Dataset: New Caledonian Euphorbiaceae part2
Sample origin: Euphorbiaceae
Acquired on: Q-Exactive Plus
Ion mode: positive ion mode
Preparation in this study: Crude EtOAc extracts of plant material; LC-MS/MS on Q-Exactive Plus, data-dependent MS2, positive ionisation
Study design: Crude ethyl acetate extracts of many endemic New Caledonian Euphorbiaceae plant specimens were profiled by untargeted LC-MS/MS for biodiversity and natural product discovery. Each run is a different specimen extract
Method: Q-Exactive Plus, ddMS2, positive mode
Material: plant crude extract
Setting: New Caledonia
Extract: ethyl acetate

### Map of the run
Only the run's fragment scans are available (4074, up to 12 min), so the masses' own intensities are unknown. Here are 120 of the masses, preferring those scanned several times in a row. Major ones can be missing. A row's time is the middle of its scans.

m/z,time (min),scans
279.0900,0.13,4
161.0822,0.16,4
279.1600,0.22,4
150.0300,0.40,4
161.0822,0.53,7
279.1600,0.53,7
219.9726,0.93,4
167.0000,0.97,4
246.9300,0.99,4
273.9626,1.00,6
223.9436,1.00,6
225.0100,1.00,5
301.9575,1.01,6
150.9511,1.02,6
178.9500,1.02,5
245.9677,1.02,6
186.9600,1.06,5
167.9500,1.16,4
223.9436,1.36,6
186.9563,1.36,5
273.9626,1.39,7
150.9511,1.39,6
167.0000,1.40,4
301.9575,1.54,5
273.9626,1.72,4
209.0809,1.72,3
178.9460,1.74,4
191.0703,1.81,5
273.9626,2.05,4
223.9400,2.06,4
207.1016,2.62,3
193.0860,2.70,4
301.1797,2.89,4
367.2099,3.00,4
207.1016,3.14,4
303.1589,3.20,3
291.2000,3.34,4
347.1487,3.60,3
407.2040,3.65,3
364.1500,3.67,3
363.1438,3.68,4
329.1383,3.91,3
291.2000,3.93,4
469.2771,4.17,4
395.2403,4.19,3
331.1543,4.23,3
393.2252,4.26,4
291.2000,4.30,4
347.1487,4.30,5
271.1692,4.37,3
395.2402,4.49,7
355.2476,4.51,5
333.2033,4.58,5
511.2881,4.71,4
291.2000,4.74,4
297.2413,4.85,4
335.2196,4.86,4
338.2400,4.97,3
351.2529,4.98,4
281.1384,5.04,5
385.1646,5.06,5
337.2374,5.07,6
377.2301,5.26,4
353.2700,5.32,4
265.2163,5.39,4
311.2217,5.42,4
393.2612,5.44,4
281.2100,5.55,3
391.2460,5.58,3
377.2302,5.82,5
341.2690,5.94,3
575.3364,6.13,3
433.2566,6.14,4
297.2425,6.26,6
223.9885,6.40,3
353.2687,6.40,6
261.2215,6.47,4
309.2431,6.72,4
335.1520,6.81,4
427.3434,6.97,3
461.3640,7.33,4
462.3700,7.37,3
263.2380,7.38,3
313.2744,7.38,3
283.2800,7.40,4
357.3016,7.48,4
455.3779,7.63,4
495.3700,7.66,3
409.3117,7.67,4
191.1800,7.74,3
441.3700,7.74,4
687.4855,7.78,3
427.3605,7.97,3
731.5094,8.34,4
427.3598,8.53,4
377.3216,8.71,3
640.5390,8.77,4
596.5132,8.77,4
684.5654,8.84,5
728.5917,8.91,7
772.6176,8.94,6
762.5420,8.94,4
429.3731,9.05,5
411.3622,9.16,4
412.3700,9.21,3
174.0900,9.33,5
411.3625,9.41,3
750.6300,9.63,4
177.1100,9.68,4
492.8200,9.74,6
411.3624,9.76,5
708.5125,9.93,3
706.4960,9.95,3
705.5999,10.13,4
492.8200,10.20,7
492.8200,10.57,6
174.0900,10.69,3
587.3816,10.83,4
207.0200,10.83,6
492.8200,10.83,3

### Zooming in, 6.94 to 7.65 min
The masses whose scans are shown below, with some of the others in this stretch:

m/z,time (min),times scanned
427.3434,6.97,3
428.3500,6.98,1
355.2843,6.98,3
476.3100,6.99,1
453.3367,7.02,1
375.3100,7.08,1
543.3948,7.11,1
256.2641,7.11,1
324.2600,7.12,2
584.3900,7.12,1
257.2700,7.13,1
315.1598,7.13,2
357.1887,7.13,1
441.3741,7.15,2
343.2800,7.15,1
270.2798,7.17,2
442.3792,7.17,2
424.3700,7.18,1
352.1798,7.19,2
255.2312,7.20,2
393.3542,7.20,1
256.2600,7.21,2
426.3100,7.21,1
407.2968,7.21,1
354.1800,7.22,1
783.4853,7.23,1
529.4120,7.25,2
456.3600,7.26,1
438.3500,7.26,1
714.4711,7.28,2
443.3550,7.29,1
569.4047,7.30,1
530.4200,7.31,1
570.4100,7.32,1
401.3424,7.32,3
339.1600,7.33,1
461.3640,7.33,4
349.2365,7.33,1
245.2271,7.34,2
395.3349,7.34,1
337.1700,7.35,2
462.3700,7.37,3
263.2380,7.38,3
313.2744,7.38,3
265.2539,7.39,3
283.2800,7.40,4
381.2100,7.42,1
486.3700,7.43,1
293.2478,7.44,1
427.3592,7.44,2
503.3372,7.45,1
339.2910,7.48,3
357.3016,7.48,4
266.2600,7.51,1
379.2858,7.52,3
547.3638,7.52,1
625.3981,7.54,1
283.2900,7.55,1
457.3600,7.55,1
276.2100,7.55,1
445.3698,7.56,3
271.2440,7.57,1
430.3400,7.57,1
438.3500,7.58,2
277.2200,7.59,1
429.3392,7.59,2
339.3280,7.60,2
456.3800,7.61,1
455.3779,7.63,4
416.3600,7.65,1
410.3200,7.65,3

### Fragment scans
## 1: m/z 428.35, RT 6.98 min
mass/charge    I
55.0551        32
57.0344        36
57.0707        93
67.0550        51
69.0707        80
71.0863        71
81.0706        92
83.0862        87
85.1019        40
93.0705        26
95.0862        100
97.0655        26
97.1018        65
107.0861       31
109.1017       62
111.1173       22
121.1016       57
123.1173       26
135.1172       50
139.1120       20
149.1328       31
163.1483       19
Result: Assigned product ions: 95.0862 C7H11+, 57.0707 C4H9+. Level 3: C28H45NO2 | [M+H]+ | FA 20:2 amide of tyramine or isomer. Double-bond position and branching are not determined. (N-acyl amide)

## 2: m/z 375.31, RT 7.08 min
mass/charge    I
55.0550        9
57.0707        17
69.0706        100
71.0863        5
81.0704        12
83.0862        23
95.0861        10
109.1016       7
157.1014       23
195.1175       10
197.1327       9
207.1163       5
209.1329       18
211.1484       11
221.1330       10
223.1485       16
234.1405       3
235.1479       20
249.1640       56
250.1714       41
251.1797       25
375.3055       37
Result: Small ions: 157.1014 C12H13+, 83.0862 C6H11+, 81.0704 C6H9+, 69.0706 C5H9+, 57.0707 C4H9+. No confident formula. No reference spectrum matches.

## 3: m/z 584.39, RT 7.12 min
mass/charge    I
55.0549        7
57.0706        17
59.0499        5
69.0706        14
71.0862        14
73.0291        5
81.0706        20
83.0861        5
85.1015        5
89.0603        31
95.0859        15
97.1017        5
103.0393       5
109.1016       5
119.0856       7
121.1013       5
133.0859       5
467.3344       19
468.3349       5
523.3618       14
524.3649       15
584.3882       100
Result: Small ions: 95.0859 C7H11+, 89.0603 C4H9O2+, 81.0706 C6H9+, 71.0862 C5H11+, 57.0706 C4H9+. No confident formula. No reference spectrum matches.

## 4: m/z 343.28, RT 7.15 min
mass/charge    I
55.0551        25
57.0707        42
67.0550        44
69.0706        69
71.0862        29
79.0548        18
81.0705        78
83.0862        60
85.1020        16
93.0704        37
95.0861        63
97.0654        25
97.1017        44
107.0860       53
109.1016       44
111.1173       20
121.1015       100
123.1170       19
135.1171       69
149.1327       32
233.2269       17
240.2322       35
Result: Small ions: 135.1171 C10H15+, 95.0861 C7H11+, 83.0862 C6H11+, 81.0705 C6H9+, 69.0706 C5H9+. No confident formula. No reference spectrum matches.

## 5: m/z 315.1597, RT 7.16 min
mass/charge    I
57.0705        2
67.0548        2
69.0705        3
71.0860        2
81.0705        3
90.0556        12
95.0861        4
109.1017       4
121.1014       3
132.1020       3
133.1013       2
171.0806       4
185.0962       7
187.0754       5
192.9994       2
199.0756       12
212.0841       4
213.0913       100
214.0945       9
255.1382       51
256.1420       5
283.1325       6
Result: Small ions: 90.0556 C3H8NO2+. No confident formula. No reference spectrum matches.

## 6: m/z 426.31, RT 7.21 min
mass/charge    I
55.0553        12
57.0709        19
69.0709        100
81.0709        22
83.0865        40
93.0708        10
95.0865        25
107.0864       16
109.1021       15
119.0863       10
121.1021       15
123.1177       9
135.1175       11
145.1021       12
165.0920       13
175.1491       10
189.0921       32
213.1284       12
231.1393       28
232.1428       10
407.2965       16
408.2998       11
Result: Small ions: 95.0865 C7H11+, 83.0865 C6H11+, 81.0709 C6H9+, 69.0709 C5H9+, 57.0709 C4H9+. No confident formula. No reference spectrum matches.

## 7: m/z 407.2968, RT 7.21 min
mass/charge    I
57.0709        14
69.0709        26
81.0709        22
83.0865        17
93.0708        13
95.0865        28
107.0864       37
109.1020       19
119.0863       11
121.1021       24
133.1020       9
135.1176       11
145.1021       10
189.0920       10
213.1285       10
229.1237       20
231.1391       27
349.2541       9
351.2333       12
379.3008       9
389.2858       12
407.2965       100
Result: Small ions: 109.1020 C8H13+, 107.0864 C8H11+, 95.0865 C7H11+, 81.0709 C6H9+, 69.0709 C5H9+. No confident formula. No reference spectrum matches.

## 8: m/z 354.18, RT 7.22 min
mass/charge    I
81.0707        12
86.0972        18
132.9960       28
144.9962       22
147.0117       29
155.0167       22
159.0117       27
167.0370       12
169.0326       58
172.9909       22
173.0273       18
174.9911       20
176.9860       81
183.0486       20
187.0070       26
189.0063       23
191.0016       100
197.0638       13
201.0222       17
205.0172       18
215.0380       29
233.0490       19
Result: Small ions: 86.0972 C5H12N+, 81.0707 C6H9+. No confident formula. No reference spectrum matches.

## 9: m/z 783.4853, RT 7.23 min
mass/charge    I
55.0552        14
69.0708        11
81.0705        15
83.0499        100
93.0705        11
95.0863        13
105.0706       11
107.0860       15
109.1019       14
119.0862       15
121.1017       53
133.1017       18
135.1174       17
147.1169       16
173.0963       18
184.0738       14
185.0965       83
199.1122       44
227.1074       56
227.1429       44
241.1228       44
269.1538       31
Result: Small ions: 147.1169 C11H15+, 135.1174 C10H15+, 133.1017 C10H13+, 107.0860 C8H11+, 83.0499 C5H7O+. No confident formula. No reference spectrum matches.

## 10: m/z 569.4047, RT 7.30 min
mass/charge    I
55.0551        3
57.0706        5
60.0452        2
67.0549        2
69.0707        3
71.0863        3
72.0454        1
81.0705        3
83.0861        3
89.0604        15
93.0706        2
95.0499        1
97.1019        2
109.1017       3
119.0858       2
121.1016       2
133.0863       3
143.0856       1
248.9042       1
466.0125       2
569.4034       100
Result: Small ions: 89.0604 C4H9O2+, 83.0861 C6H11+, 81.0705 C6H9+, 69.0707 C5H9+, 57.0706 C4H9+. No confident formula. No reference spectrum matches.

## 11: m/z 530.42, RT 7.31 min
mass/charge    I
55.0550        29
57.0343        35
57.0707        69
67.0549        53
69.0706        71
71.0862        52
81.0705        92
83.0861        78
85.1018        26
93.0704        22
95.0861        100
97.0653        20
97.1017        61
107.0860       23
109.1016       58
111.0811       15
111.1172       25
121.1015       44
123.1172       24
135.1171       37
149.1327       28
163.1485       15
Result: Small ions: 95.0861 C7H11+, 83.0861 C6H11+, 81.0705 C6H9+, 69.0706 C5H9+, 57.0707 C4H9+. No confident formula. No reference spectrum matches.

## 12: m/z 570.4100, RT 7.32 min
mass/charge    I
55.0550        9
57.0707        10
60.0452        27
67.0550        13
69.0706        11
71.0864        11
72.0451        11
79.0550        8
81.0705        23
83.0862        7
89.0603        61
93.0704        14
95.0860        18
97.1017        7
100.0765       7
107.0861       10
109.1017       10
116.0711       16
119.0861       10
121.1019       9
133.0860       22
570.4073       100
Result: Small ions: 116.0711 C5H10NO2+, 95.0860 C7H11+, 89.0603 C4H9O2+, 81.0705 C6H9+, 60.0452 C2H6NO+. No confident formula. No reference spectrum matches.

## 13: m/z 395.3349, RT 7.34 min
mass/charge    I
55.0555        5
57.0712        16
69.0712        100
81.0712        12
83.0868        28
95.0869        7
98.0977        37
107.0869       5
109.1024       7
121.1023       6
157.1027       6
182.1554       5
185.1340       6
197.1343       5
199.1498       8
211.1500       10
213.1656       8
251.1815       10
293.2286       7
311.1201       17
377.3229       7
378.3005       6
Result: Small ions: 109.1024 C8H13+, 107.0869 C8H11+, 98.0977 C6H12N+, 83.0868 C6H11+. No confident formula. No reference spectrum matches.

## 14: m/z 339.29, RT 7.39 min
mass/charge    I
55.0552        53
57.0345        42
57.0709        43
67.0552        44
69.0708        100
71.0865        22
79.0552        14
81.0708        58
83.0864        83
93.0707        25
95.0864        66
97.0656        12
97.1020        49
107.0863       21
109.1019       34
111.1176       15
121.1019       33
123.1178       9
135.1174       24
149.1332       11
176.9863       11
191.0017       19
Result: Assigned product ions: 95.0864 C7H11+, 83.0864 C6H11+, 81.0708 C6H9+, 69.0708 C5H9+. C21H40O4, seen as [M+H-H2O]+: MG 18:1.

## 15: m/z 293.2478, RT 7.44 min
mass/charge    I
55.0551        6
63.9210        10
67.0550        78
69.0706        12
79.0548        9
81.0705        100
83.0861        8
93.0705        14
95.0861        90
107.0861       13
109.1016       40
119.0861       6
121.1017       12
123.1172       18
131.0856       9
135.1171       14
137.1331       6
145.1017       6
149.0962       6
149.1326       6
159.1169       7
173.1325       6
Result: Fragments: 123.1172 C9H15+, 109.1016 C8H13+, 95.0861 C7H11+, 93.0705 C7H9+, 81.0705 C6H9+, 67.0550 C5H7+. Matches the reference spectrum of FA 18:3 methyl ester: C19H32O2, ion [M+H]+.

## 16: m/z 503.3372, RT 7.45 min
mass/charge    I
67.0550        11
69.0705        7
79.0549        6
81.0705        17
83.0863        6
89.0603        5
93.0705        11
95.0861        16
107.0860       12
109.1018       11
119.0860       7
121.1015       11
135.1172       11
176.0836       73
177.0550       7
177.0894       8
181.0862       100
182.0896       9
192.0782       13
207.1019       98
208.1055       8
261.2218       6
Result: Small ions: 135.1172 C10H15+, 107.0860 C8H11+, 95.0861 C7H11+, 93.0705 C7H9+, 81.0705 C6H9+. No confident formula. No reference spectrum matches.

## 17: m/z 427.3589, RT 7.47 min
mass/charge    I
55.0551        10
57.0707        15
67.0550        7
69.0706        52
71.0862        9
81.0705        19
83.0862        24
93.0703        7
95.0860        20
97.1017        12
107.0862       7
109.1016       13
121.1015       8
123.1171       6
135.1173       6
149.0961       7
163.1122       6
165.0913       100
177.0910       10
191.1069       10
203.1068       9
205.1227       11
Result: Small ions: 95.0860 C7H11+, 83.0862 C6H11+, 81.0705 C6H9+, 69.0706 C5H9+, 57.0707 C4H9+. No confident formula. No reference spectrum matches.

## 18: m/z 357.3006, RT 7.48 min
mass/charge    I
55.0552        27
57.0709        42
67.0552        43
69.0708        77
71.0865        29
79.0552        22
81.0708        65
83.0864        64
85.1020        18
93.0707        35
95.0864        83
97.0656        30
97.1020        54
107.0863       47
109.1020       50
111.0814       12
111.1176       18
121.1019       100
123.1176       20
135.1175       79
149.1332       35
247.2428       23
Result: Elutes with scan 14, and together they fit one molecule, C21H40O4, as [M+H-H2O]+ there and [M+H]+ here. Fragment formulas: 135.1175 C10H15+, 95.0864 C7H11+, 69.0708 C5H9+. C21H40O4, seen as [M+H]+: MG 18:1. The chain is known only by its carbons and double bonds. Class: monoacylglycerol.

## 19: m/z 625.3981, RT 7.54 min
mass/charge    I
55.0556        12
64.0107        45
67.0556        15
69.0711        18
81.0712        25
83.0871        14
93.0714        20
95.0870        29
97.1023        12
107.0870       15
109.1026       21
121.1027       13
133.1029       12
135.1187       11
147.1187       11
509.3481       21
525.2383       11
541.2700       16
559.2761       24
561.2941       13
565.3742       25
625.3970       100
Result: Small ions: 97.1023 C7H13+, 69.0711 C5H9+. No confident formula. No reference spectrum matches.

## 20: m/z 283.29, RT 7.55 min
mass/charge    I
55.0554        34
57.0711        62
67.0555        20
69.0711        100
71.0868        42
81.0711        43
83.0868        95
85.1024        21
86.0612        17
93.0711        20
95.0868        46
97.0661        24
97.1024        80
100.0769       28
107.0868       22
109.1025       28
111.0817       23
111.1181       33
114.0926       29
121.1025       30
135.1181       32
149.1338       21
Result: Small ions: 83.0868 C6H11+, 81.0711 C6H9+, 71.0868 C5H11+, 69.0711 C5H9+, 67.0555 C5H7+. No confident formula. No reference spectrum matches.

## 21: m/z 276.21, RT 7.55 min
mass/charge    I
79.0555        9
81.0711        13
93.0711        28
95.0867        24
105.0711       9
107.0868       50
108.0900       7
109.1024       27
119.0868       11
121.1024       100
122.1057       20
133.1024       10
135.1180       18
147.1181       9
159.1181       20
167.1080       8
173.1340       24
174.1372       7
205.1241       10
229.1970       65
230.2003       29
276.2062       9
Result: Small ions: 173.1340 C13H17+, 109.1024 C8H13+, 107.0868 C8H11+, 95.0867 C7H11+, 93.0711 C7H9+. No confident formula. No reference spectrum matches.

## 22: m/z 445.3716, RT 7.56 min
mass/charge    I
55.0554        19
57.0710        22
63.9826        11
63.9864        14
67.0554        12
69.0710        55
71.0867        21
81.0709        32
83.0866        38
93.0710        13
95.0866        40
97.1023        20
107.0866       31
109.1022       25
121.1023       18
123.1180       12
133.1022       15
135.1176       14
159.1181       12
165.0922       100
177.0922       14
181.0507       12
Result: Small ions: 107.0866 C8H11+, 95.0866 C7H11+, 83.0866 C6H11+, 81.0709 C6H9+, 69.0710 C5H9+. No confident formula. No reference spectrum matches.

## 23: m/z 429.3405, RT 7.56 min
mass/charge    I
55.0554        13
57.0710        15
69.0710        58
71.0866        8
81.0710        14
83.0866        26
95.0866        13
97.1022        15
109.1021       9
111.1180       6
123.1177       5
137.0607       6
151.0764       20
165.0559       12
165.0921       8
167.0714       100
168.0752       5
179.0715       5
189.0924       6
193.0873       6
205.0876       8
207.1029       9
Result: Small ions: 97.1022 C7H13+, 83.0866 C6H11+, 81.0710 C6H9+, 69.0710 C5H9+, 57.0710 C4H9+. No confident formula. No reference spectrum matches.

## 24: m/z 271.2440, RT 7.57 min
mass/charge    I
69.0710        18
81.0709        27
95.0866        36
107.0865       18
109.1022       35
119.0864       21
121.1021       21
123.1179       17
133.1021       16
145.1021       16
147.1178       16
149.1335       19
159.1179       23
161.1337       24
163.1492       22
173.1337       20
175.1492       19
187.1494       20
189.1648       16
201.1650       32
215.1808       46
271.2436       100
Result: Small ions: 161.1337 C12H17+, 159.1179 C12H15+, 109.1022 C8H13+, 95.0866 C7H11+, 81.0709 C6H9+. No confident formula. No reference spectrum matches.

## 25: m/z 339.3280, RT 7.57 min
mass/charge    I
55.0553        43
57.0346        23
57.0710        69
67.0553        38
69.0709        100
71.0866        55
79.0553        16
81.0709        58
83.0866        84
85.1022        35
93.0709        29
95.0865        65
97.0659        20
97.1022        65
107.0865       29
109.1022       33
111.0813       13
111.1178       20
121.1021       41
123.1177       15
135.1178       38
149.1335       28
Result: Peaks explained: 83.0866 C6H11+, 69.0709 C5H9+. [M+H]+ of FA 22:1, C22H42O2; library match, given at the level the spectrum supports. Double-bond position and branching are not determined.

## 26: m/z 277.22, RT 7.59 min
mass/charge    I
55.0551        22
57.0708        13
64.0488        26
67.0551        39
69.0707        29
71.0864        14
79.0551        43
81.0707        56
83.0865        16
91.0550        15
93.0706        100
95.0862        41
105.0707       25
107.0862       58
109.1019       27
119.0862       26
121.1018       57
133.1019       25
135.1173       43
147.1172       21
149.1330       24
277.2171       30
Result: Small ions: 71.0864 C5H11+, 69.0707 C5H9+, 67.0551 C5H7+, 57.0708 C4H9+, 55.0551 C4H7+. No confident formula. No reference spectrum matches.

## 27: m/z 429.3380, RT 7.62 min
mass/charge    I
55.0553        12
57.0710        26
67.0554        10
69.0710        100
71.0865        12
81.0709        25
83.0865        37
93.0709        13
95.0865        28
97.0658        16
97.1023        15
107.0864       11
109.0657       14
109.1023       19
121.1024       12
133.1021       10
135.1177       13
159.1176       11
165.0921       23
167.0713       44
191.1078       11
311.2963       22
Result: C28H44O3, [M+H]+: Ergosterol peroxide or an isomer (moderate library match). CC(C)C(C)C=CC(C)C1CCC2C1(C)CCC1C23C=CC2(CC(O)CCC12C)OO3

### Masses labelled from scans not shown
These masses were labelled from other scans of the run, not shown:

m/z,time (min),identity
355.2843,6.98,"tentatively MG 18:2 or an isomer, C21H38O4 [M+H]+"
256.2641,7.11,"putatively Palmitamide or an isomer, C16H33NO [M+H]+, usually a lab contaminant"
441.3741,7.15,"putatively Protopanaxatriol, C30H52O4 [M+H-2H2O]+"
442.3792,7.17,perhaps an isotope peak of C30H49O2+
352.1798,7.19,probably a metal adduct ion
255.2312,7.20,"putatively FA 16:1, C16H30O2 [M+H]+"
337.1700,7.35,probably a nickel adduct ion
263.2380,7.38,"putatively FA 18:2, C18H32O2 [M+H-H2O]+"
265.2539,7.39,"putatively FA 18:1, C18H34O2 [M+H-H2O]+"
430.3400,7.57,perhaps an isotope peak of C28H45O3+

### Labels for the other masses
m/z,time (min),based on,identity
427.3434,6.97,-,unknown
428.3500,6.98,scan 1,"tentatively FA 20:2 amide of tyramine or an isomer, C28H45NO2 [M+H]+"
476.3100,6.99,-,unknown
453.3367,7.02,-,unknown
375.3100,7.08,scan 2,unknown
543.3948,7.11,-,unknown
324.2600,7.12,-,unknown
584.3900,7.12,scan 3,unknown
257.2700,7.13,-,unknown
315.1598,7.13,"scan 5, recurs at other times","unknown (perhaps background, or a peak's tail)"
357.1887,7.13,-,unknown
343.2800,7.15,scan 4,unknown
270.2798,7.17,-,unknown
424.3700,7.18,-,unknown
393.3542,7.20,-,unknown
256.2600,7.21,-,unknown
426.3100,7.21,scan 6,unknown
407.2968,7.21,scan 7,unknown
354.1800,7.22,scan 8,unknown
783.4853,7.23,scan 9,unknown
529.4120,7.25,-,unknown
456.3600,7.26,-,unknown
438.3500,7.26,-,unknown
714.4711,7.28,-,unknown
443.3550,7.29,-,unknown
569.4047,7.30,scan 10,unknown
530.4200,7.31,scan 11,unknown
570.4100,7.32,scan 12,unknown
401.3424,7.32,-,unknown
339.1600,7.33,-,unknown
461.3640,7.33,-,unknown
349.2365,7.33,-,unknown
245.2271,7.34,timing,probably [M+H-2H2O]+ of the molecule that gives 263.2380 (putatively FA 18:2)
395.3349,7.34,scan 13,unknown
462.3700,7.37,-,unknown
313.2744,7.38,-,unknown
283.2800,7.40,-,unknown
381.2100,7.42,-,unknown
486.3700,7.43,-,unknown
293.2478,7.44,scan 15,"putatively FA 18:3 methyl ester, C19H32O2 [M+H]+"
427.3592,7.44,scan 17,unknown
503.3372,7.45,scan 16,unknown
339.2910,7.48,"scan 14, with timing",probably [M+H-H2O]+ of the molecule that gives 357.3016 (putatively MG 18:1)
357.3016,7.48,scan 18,"putatively MG 18:1, C21H40O4 [M+H]+"
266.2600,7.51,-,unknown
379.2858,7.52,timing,probably [M+Na]+ of the molecule that gives 357.3016 (putatively MG 18:1)
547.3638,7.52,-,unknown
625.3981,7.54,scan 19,unknown
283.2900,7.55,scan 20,unknown
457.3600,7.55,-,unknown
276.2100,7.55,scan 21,unknown
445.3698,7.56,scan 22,unknown
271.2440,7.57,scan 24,unknown
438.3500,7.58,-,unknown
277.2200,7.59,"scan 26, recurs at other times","unknown (perhaps background, or a peak's tail)"
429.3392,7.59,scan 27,"tentatively Ergosterol peroxide or an isomer, C28H44O3 [M+H]+"
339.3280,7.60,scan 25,"putatively FA 22:1, C22H42O2 [M+H]+"
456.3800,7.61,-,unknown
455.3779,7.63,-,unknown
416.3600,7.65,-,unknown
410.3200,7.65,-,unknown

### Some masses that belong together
- At 7.38 min, 2 masses probably come from one molecule, putatively FA 18:2 (C18H32O2): 263.2380 [M+H-H2O]+ and 245.2271 [M+H-2H2O]+.
- At 7.48 min, 3 masses probably come from one molecule, putatively MG 18:1 (C21H40O4): 357.3016 [M+H]+, 379.2858 [M+Na]+ and 339.2910 [M+H-H2O]+.